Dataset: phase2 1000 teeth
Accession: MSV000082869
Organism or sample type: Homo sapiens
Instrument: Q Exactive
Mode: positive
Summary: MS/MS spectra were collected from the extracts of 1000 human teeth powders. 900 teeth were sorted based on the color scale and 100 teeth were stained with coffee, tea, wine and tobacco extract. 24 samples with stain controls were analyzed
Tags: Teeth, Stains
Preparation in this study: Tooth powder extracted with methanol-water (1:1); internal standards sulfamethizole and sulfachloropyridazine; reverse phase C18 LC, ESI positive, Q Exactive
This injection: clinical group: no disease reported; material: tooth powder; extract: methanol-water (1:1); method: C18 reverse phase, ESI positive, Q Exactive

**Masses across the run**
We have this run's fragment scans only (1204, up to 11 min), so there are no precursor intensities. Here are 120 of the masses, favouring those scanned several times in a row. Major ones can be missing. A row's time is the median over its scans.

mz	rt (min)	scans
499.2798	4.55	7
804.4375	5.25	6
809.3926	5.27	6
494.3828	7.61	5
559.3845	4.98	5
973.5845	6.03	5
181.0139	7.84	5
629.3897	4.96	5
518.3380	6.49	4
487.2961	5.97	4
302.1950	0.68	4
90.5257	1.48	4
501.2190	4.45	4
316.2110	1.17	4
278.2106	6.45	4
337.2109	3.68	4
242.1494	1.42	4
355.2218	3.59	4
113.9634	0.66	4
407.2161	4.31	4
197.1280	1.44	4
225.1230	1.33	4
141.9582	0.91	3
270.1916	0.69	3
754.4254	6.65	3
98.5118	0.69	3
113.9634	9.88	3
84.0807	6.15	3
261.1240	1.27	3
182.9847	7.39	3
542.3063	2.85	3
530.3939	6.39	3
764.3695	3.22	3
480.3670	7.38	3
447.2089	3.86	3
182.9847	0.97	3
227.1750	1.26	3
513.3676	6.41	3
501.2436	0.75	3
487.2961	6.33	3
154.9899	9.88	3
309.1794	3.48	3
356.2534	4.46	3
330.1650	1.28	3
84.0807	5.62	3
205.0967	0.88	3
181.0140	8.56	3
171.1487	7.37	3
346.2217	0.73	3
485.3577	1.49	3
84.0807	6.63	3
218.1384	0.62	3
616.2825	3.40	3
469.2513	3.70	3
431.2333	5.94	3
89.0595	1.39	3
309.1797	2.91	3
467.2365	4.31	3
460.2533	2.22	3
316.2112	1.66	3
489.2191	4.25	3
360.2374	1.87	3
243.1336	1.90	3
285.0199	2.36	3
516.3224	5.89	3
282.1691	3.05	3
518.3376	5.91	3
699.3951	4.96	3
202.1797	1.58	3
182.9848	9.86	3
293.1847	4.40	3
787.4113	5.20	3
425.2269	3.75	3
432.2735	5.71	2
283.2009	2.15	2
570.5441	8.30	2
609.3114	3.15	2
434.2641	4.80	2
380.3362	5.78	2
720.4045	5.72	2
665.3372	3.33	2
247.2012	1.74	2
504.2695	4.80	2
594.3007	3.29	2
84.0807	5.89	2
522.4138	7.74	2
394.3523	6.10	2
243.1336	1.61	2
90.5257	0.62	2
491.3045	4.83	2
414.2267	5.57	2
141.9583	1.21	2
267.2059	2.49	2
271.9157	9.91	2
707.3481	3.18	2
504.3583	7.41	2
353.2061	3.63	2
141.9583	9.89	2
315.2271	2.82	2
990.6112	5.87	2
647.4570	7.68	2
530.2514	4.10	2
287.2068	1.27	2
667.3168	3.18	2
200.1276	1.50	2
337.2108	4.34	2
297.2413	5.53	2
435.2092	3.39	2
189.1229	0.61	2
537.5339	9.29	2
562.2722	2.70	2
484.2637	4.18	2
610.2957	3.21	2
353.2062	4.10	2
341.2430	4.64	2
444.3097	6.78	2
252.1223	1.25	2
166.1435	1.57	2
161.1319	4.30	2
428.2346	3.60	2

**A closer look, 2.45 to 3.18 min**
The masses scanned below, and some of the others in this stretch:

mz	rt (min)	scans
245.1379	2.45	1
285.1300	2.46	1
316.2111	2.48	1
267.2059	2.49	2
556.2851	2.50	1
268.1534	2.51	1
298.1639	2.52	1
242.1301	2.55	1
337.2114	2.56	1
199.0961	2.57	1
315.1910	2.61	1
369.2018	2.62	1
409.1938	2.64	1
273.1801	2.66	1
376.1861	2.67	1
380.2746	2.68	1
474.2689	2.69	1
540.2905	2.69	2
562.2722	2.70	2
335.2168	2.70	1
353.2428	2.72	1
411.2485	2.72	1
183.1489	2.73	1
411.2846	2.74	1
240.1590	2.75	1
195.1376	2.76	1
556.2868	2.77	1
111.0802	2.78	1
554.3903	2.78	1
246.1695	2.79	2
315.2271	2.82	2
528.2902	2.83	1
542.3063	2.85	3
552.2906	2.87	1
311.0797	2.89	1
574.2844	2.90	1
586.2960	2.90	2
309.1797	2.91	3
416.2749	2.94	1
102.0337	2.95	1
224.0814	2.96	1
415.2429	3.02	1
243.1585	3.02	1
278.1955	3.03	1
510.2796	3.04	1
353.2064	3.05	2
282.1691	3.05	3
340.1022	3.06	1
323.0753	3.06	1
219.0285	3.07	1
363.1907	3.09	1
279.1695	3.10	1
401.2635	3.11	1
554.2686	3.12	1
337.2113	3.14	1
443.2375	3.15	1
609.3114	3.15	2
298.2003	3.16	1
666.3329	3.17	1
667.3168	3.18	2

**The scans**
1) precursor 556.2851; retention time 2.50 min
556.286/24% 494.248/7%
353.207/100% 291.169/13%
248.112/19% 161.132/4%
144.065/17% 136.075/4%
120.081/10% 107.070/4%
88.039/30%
Losses from the precursor: C8H13NO5 to 353.207. Fragments with one fitting formula: 144.065 C6H10NO3+, 120.081 C8H10N+, 88.039 C3H6NO2+. Candidate ion formulas, none certain: C26H42N3O10+, score 0.18. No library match.

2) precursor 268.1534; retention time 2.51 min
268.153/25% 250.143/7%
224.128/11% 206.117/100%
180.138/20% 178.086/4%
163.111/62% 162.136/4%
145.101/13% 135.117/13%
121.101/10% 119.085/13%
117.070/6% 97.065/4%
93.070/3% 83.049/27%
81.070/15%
The ion is C14H22NO4+.
Assigned peaks:
  268.153 C14H22NO4+ precursor
  250.143 C14H20NO3+ (loss of H2O)
  224.128 C12H18NO3+ (loss of C2H4O)
  206.117 C12H16NO2+ (loss of C2H6O2)
  180.138 C11H18NO+ (loss of C3H4O3)
  163.111 C11H15O+
  145.101 C11H13+
  135.117 C10H15+
  121.101 C9H13+
  119.085 C9H11+
  117.070 C9H9+
  97.065 C6H9O+
  83.049 C5H7O+
  81.070 C6H9+

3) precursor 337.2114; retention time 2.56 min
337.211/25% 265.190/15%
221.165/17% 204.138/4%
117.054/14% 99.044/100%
Ion C18H29N2O4+, likely [M+H]+ of C18H28N2O4; structure open. Likely class: Carboxylic acids and derivatives.
Assigned peaks:
  337.211 C18H29N2O4+ precursor
  265.190 C15H25N2O2+ (loss of C3H4O2)
  221.165 C13H21N2O+
  117.054 C5H9O3+
  99.044 C5H7O2+

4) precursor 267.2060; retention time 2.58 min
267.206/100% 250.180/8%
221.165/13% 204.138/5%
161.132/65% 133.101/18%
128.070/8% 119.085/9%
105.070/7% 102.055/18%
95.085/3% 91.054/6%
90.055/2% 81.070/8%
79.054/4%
Ion C15H27N2O2+, likely [M+H]+ of C15H26N2O2; structure open.
Assigned peaks:
  267.206 C15H27N2O2+ precursor
  250.180 C15H24NO2+ (loss of NH3)
  221.165 C13H21N2O+ (loss of C2H6O)
  204.138 C13H18NO+
  161.132 C12H17+
  133.101 C10H13+
  128.070 C6H10NO2+
  119.085 C9H11+
  105.070 C8H9+
  102.055 C4H8NO2+
  91.054 C7H7+
  81.070 C6H9+
  79.054 C6H7+

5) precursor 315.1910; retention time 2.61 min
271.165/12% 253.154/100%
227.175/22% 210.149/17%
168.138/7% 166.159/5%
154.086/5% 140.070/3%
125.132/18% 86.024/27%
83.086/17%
Ion C15H27N2O5+, likely [M+H]+ of C15H26N2O5; structure open.
Assigned peaks:
  271.165 C13H23N2O4+ (loss of C2H4O)
  253.154 C13H21N2O3+ (loss of C2H6O2)
  227.175 C12H23N2O2+ (loss of C3H4O3)
  210.149 C12H20NO2+
  168.138 C10H18NO+
  166.159 C11H20N+
  154.086 C8H12NO2+
  125.132 C9H17+
  86.024 C3H4NO2+
  83.086 C6H11+

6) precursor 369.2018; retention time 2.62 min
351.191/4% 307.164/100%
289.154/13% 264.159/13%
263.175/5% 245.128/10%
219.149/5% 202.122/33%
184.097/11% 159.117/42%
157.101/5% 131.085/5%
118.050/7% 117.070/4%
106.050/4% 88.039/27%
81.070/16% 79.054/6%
Ion C18H29N2O6+, likely [M+H]+ of C18H28N2O6; structure open.
Assigned peaks:
  351.191 C18H27N2O5+ (loss of H2O)
  307.164 C16H23N2O4+ (loss of C2H6O2)
  289.154 C16H21N2O3+
  264.159 C15H22NO3+
  263.175 C15H23N2O2+
  219.149 C13H19N2O+
  202.122 C13H16NO+
  184.097 C9H14NO3+
  159.117 C12H15+
  157.101 C12H13+
  131.085 C10H11+
  118.050 C4H8NO3+
  106.050 C3H8NO3+
  88.039 C3H6NO2+
  81.070 C6H9+
  79.054 C6H7+

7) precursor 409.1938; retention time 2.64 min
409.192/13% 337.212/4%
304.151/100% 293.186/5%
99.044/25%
Fragments with one fitting formula: 99.044 C5H7O2+. Candidate ion formulas, none certain: C18H30N2NaO7+, score 0.46. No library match.

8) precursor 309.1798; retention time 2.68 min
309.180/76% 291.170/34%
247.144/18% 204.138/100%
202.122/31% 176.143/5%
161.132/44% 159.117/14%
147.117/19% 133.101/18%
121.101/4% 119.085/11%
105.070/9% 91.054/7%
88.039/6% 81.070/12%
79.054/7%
Level 4: C16H25N2O4+.
Assigned peaks:
  309.180 C16H25N2O4+ precursor
  291.170 C16H23N2O3+ (loss of H2O)
  247.144 C14H19N2O2+ (loss of C2H6O2)
  204.138 C13H18NO+
  202.122 C13H16NO+
  176.143 C12H18N+
  161.132 C12H17+
  159.117 C12H15+
  147.117 C11H15+
  133.101 C10H13+
  119.085 C9H11+
  105.070 C8H9+
  91.054 C7H7+
  88.039 C3H6NO2+
  81.070 C6H9+
  79.054 C6H7+

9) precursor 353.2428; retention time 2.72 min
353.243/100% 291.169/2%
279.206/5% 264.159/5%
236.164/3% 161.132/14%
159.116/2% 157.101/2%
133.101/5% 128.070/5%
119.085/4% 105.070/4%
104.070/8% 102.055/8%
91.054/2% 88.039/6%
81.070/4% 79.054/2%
Ion formula probably C19H33N2O4+.
Assigned peaks:
  353.243 C19H33N2O4+ precursor
  291.169 C16H23N2O3+
  279.206 C16H27N2O2+ (loss of C3H6O2)
  264.159 C15H22NO3+ (loss of C4H11NO)
  236.164 C14H22NO2+
  161.132 C12H17+
  159.116 C12H15+
  157.101 C12H13+
  133.101 C10H13+
  128.070 C6H10NO2+
  119.085 C9H11+
  105.070 C8H9+
  104.070 C4H10NO2+
  102.055 C4H8NO2+
  91.054 C7H7+
  88.039 C3H6NO2+
  81.070 C6H9+
  79.054 C6H7+

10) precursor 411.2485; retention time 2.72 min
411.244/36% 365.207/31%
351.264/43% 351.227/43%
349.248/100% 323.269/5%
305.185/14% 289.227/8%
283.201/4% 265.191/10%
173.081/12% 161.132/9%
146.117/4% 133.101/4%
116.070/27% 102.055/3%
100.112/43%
Ion formula probably C21H35N2O6+. This scan alone may not settle the call.
Assigned peaks:
  411.244 C21H35N2O6+ precursor
  365.207 C19H29N2O5+ (loss of C2H6O)
  351.227 C19H31N2O4+ (loss of C2H4O2)
  349.248 C20H33N2O3+ (loss of CH2O3)
  323.269 C19H35N2O2+ (loss of C2O4)
  305.185 C17H25N2O3+
  289.227 C18H29N2O+
  265.191 C15H25N2O2+
  173.081 C8H13O4+
  161.132 C12H17+
  116.070 C5H10NO2+
  100.112 C6H14N+

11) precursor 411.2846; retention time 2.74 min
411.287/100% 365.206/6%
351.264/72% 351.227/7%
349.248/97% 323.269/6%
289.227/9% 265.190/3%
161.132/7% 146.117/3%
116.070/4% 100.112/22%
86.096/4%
Ion C22H39N2O5+, likely [M+H]+ of C22H38N2O5; structure open.
Assigned peaks:
  411.287 C22H39N2O5+ precursor
  351.264 C20H35N2O3+ (loss of C2H4O2)
  351.227 C19H31N2O4+ (loss of C3H8O)
  349.248 C20H33N2O3+ (loss of C2H6O2)
  323.269 C19H35N2O2+ (loss of C3H4O3)
  289.227 C18H29N2O+
  161.132 C12H17+
  116.070 C5H10NO2+
  100.112 C6H14N+

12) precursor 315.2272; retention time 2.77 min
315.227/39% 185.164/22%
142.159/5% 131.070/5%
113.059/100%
The ion is C16H31N2O4+.
Assigned peaks:
  315.227 C16H31N2O4+ precursor
  185.164 C10H21N2O+
  142.159 C9H20N+
  131.070 C6H11O3+
  113.059 C6H9O2+

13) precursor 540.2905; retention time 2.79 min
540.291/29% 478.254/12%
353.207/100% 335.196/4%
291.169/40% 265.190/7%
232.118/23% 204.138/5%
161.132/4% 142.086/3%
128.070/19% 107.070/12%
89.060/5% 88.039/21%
Ion C26H42N3O9+, likely [M+H]+ of C26H41N3O9; structure open. Another ion of the same compound would help confirm this.
Assigned peaks:
  540.291 C26H42N3O9+ precursor
  478.254 C24H36N3O7+ (loss of C2H6O2)
  353.207 C18H29N2O5+
  291.169 C16H23N2O3+
  265.190 C15H25N2O2+
  232.118 C10H18NO5+
  204.138 C13H18NO+
  128.070 C6H10NO2+
  107.070 C4H11O3+
  89.060 C4H9O2+
  88.039 C3H6NO2+

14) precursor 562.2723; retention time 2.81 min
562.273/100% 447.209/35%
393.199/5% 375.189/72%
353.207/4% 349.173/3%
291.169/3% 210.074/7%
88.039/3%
Comes out with scan 13, and the two masses fit one molecule, C26H41N3O9, as [M+H]+ there and [M+Na]+ here. The ion is then C26H41N3NaO9+.
Assigned peaks:
  562.273 C26H41N3NaO9+ precursor
  447.209 C21H32N2NaO7+
  393.199 C18H30N2NaO6+
  375.189 C18H28N2NaO5+
  210.074 C8H13NNaO4+

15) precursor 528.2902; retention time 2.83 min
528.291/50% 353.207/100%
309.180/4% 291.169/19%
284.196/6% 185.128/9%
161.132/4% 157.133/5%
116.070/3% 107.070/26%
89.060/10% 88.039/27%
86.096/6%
Fragments with one fitting formula: 107.070 C4H11O3+, 89.060 C4H9O2+, 88.039 C3H6NO2+, 86.096 C5H12N+. Candidate ion formulas, none certain: C25H42N3O9+, score 0.14. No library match.

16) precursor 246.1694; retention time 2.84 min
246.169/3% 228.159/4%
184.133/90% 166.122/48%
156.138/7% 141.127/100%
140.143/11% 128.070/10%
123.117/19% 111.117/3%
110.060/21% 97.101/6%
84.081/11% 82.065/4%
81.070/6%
The ion is C12H24NO4+.
Assigned peaks:
  246.169 C12H24NO4+ precursor
  228.159 C12H22NO3+ (loss of H2O)
  184.133 C10H18NO2+ (loss of C2H6O2)
  166.122 C10H16NO+
  156.138 C9H18NO+ (loss of C3H6O3)
  141.127 C9H17O+
  140.143 C9H18N+
  128.070 C6H10NO2+
  123.117 C9H15+
  110.060 C6H8NO+
  97.101 C7H13+
  84.081 C5H10N+
  82.065 C5H8N+
  81.070 C6H9+

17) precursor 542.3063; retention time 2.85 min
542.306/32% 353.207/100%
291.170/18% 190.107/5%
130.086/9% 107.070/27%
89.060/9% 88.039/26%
Candidate ion formulas, none certain: C26H44N3O9+, score 0.67. The first would be C26H43N3O9 as [M+H]+. Assuming C26H44N3O9+: fragment formulas: 353.207 C18H29N2O5+, 291.170 C16H23N2O3+, 190.107 C8H16NO4+, 130.086 C6H12NO2+, 107.070 C4H11O3+, 89.060 C4H9O2+, 88.039 C3H6NO2+. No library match.

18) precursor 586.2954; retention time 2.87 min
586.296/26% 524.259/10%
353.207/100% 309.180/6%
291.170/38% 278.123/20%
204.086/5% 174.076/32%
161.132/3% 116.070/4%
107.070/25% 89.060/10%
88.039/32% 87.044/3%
Candidate ion formulas, none certain: C27H44N3O11+, score 0.56. The first would be C27H43N3O11 as [M+H]+. Assuming C27H44N3O11+: assigned product ions: 524.259 C25H38N3O9+, 353.207 C18H29N2O5+, 309.180 C16H25N2O4+, 291.170 C16H23N2O3+, 278.123 C11H20NO7+, 204.086 C8H14NO5+, 174.076 C7H12NO4+, 116.070 C5H10NO2+, 107.070 C4H11O3+, 89.060 C4H9O2+, 88.039 C3H6NO2+. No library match.

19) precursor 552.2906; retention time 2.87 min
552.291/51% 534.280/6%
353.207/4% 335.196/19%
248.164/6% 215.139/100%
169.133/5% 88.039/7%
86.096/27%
Candidate ion formulas, none certain: C27H42N3O9+, score 0.64. The first would be C27H41N3O9 as [M+H]+. Assuming C27H42N3O9+: fragment formulas: 534.280 C27H40N3O8+, 353.207 C18H29N2O5+, 335.196 C18H27N2O4+, 248.164 C15H22NO2+, 215.139 C10H19N2O3+, 169.133 C9H17N2O+, 88.039 C3H6NO2+, 86.096 C5H12N+. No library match.

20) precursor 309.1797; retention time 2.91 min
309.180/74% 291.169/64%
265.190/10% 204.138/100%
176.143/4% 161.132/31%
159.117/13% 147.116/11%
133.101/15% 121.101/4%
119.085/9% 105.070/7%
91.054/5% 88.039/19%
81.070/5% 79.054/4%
Level 4: C16H25N2O4+.
Assigned peaks:
  309.180 C16H25N2O4+ precursor
  291.169 C16H23N2O3+ (loss of H2O)
  265.190 C15H25N2O2+ (loss of CO2)
  204.138 C13H18NO+
  161.132 C12H17+
  159.117 C12H15+
  147.116 C11H15+
  133.101 C10H13+
  119.085 C9H11+
  105.070 C8H9+
  91.054 C7H7+
  88.039 C3H6NO2+
  81.070 C6H9+
  79.054 C6H7+

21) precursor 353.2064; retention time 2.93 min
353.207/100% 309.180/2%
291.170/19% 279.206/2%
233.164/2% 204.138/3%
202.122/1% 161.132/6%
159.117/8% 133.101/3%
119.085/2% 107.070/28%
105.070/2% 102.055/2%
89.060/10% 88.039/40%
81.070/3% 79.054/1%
The ion is C18H29N2O5+.
Assigned peaks:
  353.207 C18H29N2O5+ precursor
  309.180 C16H25N2O4+ (loss of C2H4O)
  291.170 C16H23N2O3+ (loss of C2H6O2)
  279.206 C16H27N2O2+ (loss of C2H2O3)
  233.164 C14H21N2O+
  204.138 C13H18NO+
  161.132 C12H17+
  159.117 C12H15+
  133.101 C10H13+
  119.085 C9H11+
  107.070 C4H11O3+
  105.070 C8H9+
  102.055 C4H8NO2+
  88.039 C3H6NO2+
  81.070 C6H9+

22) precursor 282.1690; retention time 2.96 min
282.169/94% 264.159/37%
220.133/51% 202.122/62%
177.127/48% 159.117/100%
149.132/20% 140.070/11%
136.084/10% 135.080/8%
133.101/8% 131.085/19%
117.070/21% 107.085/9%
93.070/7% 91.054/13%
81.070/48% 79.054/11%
The ion is C15H24NO4+.
Assigned peaks:
  282.169 C15H24NO4+ precursor
  264.159 C15H22NO3+ (loss of H2O)
  220.133 C13H18NO2+ (loss of C2H6O2)
  202.122 C13H16NO+
  177.127 C12H17O+
  159.117 C12H15+
  149.132 C11H17+
  140.070 C7H10NO2+
  135.080 C9H11O+
  133.101 C10H13+
  131.085 C10H11+
  117.070 C9H9+
  107.085 C8H11+
  93.070 C7H9+
  91.054 C7H7+
  81.070 C6H9+
  79.054 C6H7+

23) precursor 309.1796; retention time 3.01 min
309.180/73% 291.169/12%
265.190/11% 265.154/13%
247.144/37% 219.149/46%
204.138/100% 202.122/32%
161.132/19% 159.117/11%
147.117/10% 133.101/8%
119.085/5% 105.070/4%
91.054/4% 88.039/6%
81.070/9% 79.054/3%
Precursor ion composition C16H25N2O4+; no structure assigned.
Assigned peaks:
  309.180 C16H25N2O4+ precursor
  291.169 C16H23N2O3+ (loss of H2O)
  265.190 C15H25N2O2+ (loss of CO2)
  265.154 C14H21N2O3+ (loss of C2H4O)
  247.144 C14H19N2O2+ (loss of C2H6O2)
  219.149 C13H19N2O+ (loss of C3H6O3)
  204.138 C13H18NO+
  202.122 C13H16NO+
  161.132 C12H17+
  159.117 C12H15+
  147.117 C11H15+
  133.101 C10H13+
  119.085 C9H11+
  105.070 C8H9+
  88.039 C3H6NO2+
  81.070 C6H9+

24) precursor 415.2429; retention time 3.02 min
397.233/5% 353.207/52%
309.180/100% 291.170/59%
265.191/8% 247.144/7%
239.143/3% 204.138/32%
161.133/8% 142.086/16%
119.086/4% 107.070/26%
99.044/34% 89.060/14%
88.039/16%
Candidate ion formulas, none certain: C20H35N2O7+, score 0.75. The first would be C20H34N2O7 as [M+H]+. Assuming C20H35N2O7+: fragment formulas: 397.233 C20H33N2O6+, 353.207 C18H29N2O5+, 309.180 C16H25N2O4+, 265.191 C15H25N2O2+, 204.138 C13H18NO+, 161.133 C12H17+, 142.086 C7H12NO2+, 119.086 C9H11+, 107.070 C4H11O3+, 99.044 C5H7O2+, 89.060 C4H9O2+, 88.039 C3H6NO2+. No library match.

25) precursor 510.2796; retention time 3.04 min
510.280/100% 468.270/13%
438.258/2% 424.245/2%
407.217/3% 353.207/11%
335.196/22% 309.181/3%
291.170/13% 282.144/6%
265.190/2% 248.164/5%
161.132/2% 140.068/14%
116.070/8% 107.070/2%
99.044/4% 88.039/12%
Losses from the precursor: C2H2O to 468.270. Fragments with one fitting formula: 161.132 C12H17+, 116.070 C5H10NO2+, 107.070 C4H11O3+, 99.044 C5H7O2+, 88.039 C3H6NO2+. No confident formula. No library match.

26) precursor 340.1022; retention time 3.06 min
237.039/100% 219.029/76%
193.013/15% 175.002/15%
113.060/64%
The ion is C15H18NO8+.
Assigned peaks:
  237.039 C11H9O6+
  219.029 C11H7O5+
  193.013 C9H5O5+
  113.060 C6H9O2+

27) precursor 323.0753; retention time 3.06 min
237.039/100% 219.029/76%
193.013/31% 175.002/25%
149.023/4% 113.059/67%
Tentatively 4-[2-(2-methylprop-2-enoyloxy)ethoxycarbonyl]phthalic acid, C=C(C)C(=O)OCCOC(=O)c1ccc(C(=O)O)c(C(=O)O)c1 (C15H14O8, [M+H]+). Likely class: Carboxylic acids and derivatives.
Candidates for C15H14O8 [M+H]+, with the chance of each:
  0.65 4-[2-(2-methylprop-2-enoyloxy)ethoxycarbonyl]phthalic acid, C=C(C)C(=O)OCCOC(=O)c1ccc(C(=O)O)c(C(=O)O)c1
  0.08 4-(2-but-2-enoyloxyethoxycarbonyl)phthalic acid, CC=CC(=O)OCCOC(=O)c1ccc(C(=O)O)c(C(=O)O)c1
  0.27 something else
Assigned peaks:
  237.039 C11H9O6+ (loss of C4H6O2)
  219.029 C11H7O5+
  193.013 C9H5O5+
  113.059 C6H9O2+

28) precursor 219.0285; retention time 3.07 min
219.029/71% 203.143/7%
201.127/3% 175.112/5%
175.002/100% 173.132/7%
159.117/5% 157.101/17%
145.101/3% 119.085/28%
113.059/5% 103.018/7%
Candidate ion formulas, none certain: C11H7O5+, score 0.11. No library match.

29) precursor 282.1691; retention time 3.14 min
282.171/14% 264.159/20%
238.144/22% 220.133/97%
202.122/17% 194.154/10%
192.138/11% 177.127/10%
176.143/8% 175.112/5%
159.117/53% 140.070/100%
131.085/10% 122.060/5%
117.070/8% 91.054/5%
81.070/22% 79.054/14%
The ion is C15H24NO4+.
Assigned peaks:
  282.171 C15H24NO4+ precursor
  264.159 C15H22NO3+ (loss of H2O)
  238.144 C13H20NO3+ (loss of C2H4O)
  220.133 C13H18NO2+ (loss of C2H6O2)
  202.122 C13H16NO+
  194.154 C12H20NO+ (loss of C3H4O3)
  192.138 C12H18NO+ (loss of C3H6O3)
  177.127 C12H17O+
  176.143 C12H18N+
  175.112 C12H15O+
  159.117 C12H15+
  140.070 C7H10NO2+
  131.085 C10H11+
  122.060 C7H8NO+
  117.070 C9H9+
  91.054 C7H7+
  81.070 C6H9+
  79.054 C6H7+

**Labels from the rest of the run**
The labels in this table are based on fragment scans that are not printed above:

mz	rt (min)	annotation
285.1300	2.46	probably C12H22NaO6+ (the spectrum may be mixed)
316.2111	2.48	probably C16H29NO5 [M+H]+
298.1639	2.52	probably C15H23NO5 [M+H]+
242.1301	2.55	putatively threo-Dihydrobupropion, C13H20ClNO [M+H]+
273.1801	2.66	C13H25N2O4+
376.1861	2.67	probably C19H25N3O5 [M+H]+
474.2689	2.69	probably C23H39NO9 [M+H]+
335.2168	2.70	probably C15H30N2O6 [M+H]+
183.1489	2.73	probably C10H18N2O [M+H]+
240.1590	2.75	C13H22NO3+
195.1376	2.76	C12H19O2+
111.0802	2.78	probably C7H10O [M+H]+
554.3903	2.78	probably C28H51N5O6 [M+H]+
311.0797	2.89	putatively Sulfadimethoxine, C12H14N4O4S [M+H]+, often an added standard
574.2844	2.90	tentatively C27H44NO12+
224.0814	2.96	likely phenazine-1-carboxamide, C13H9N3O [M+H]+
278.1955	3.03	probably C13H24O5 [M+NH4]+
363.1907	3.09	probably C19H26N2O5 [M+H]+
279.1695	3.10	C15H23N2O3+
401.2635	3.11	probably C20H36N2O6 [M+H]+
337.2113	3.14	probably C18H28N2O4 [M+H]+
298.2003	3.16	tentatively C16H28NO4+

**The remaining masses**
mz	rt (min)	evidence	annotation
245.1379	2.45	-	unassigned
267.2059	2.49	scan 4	probably C15H26N2O2 [M+H]+
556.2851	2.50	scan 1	unassigned
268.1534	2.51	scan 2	C14H22NO4+
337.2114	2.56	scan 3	probably C18H28N2O4 [M+H]+
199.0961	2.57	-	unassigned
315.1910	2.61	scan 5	probably C15H26N2O5 [M+H]+
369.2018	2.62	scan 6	probably C18H28N2O6 [M+H]+
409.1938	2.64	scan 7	unassigned
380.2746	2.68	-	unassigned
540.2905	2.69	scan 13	probably C26H41N3O9 [M+H]+
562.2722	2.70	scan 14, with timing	probably [M+Na]+ of the molecule that gives 540.2905 (C26H41N3O9)
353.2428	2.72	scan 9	tentatively C19H33N2O4+
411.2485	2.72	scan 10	tentatively C21H35N2O6+
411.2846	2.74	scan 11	probably C22H38N2O5 [M+H]+
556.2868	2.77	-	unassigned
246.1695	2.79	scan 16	C12H24NO4+
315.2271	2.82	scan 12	C16H31N2O4+
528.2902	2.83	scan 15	unassigned
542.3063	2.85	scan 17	unassigned
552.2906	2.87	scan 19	unassigned
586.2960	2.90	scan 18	unassigned
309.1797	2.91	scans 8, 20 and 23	C16H25N2O4+
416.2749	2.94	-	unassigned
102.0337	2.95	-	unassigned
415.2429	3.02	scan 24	unassigned
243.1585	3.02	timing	probably [M+H-H2O]+ of the molecule that gives 278.1955 (C13H24O5)
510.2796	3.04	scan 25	unassigned
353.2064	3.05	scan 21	C18H29N2O5+
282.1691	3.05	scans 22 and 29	C15H24NO4+
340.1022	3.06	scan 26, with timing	probably [M+NH4]+ of the molecule that gives 323.0753 (C15H14O8)
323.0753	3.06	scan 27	tentatively 4-[2-(2-methylprop-2-enoyloxy)ethoxycarbonyl]phthalic acid, C15H14O8 [M+H]+
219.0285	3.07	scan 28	unassigned
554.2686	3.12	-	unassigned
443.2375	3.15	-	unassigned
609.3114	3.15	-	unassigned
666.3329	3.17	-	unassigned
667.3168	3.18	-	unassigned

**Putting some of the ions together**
- At 2.69 min, 2 masses probably come from one molecule, C26H41N3O9: 540.2905 [M+H]+ and 562.2722 [M+Na]+.
- At 3.03 min, 2 masses probably come from one molecule, C13H24O5: 278.1955 [M+NH4]+ and 243.1585 [M+H-H2O]+.
- At 3.06 min, 2 masses probably come from one molecule, tentatively 4-[2-(2-methylprop-2-enoyloxy)ethoxycarbonyl]phthalic acid (C15H14O8): 323.0753 [M+H]+ and 340.1022 [M+NH4]+.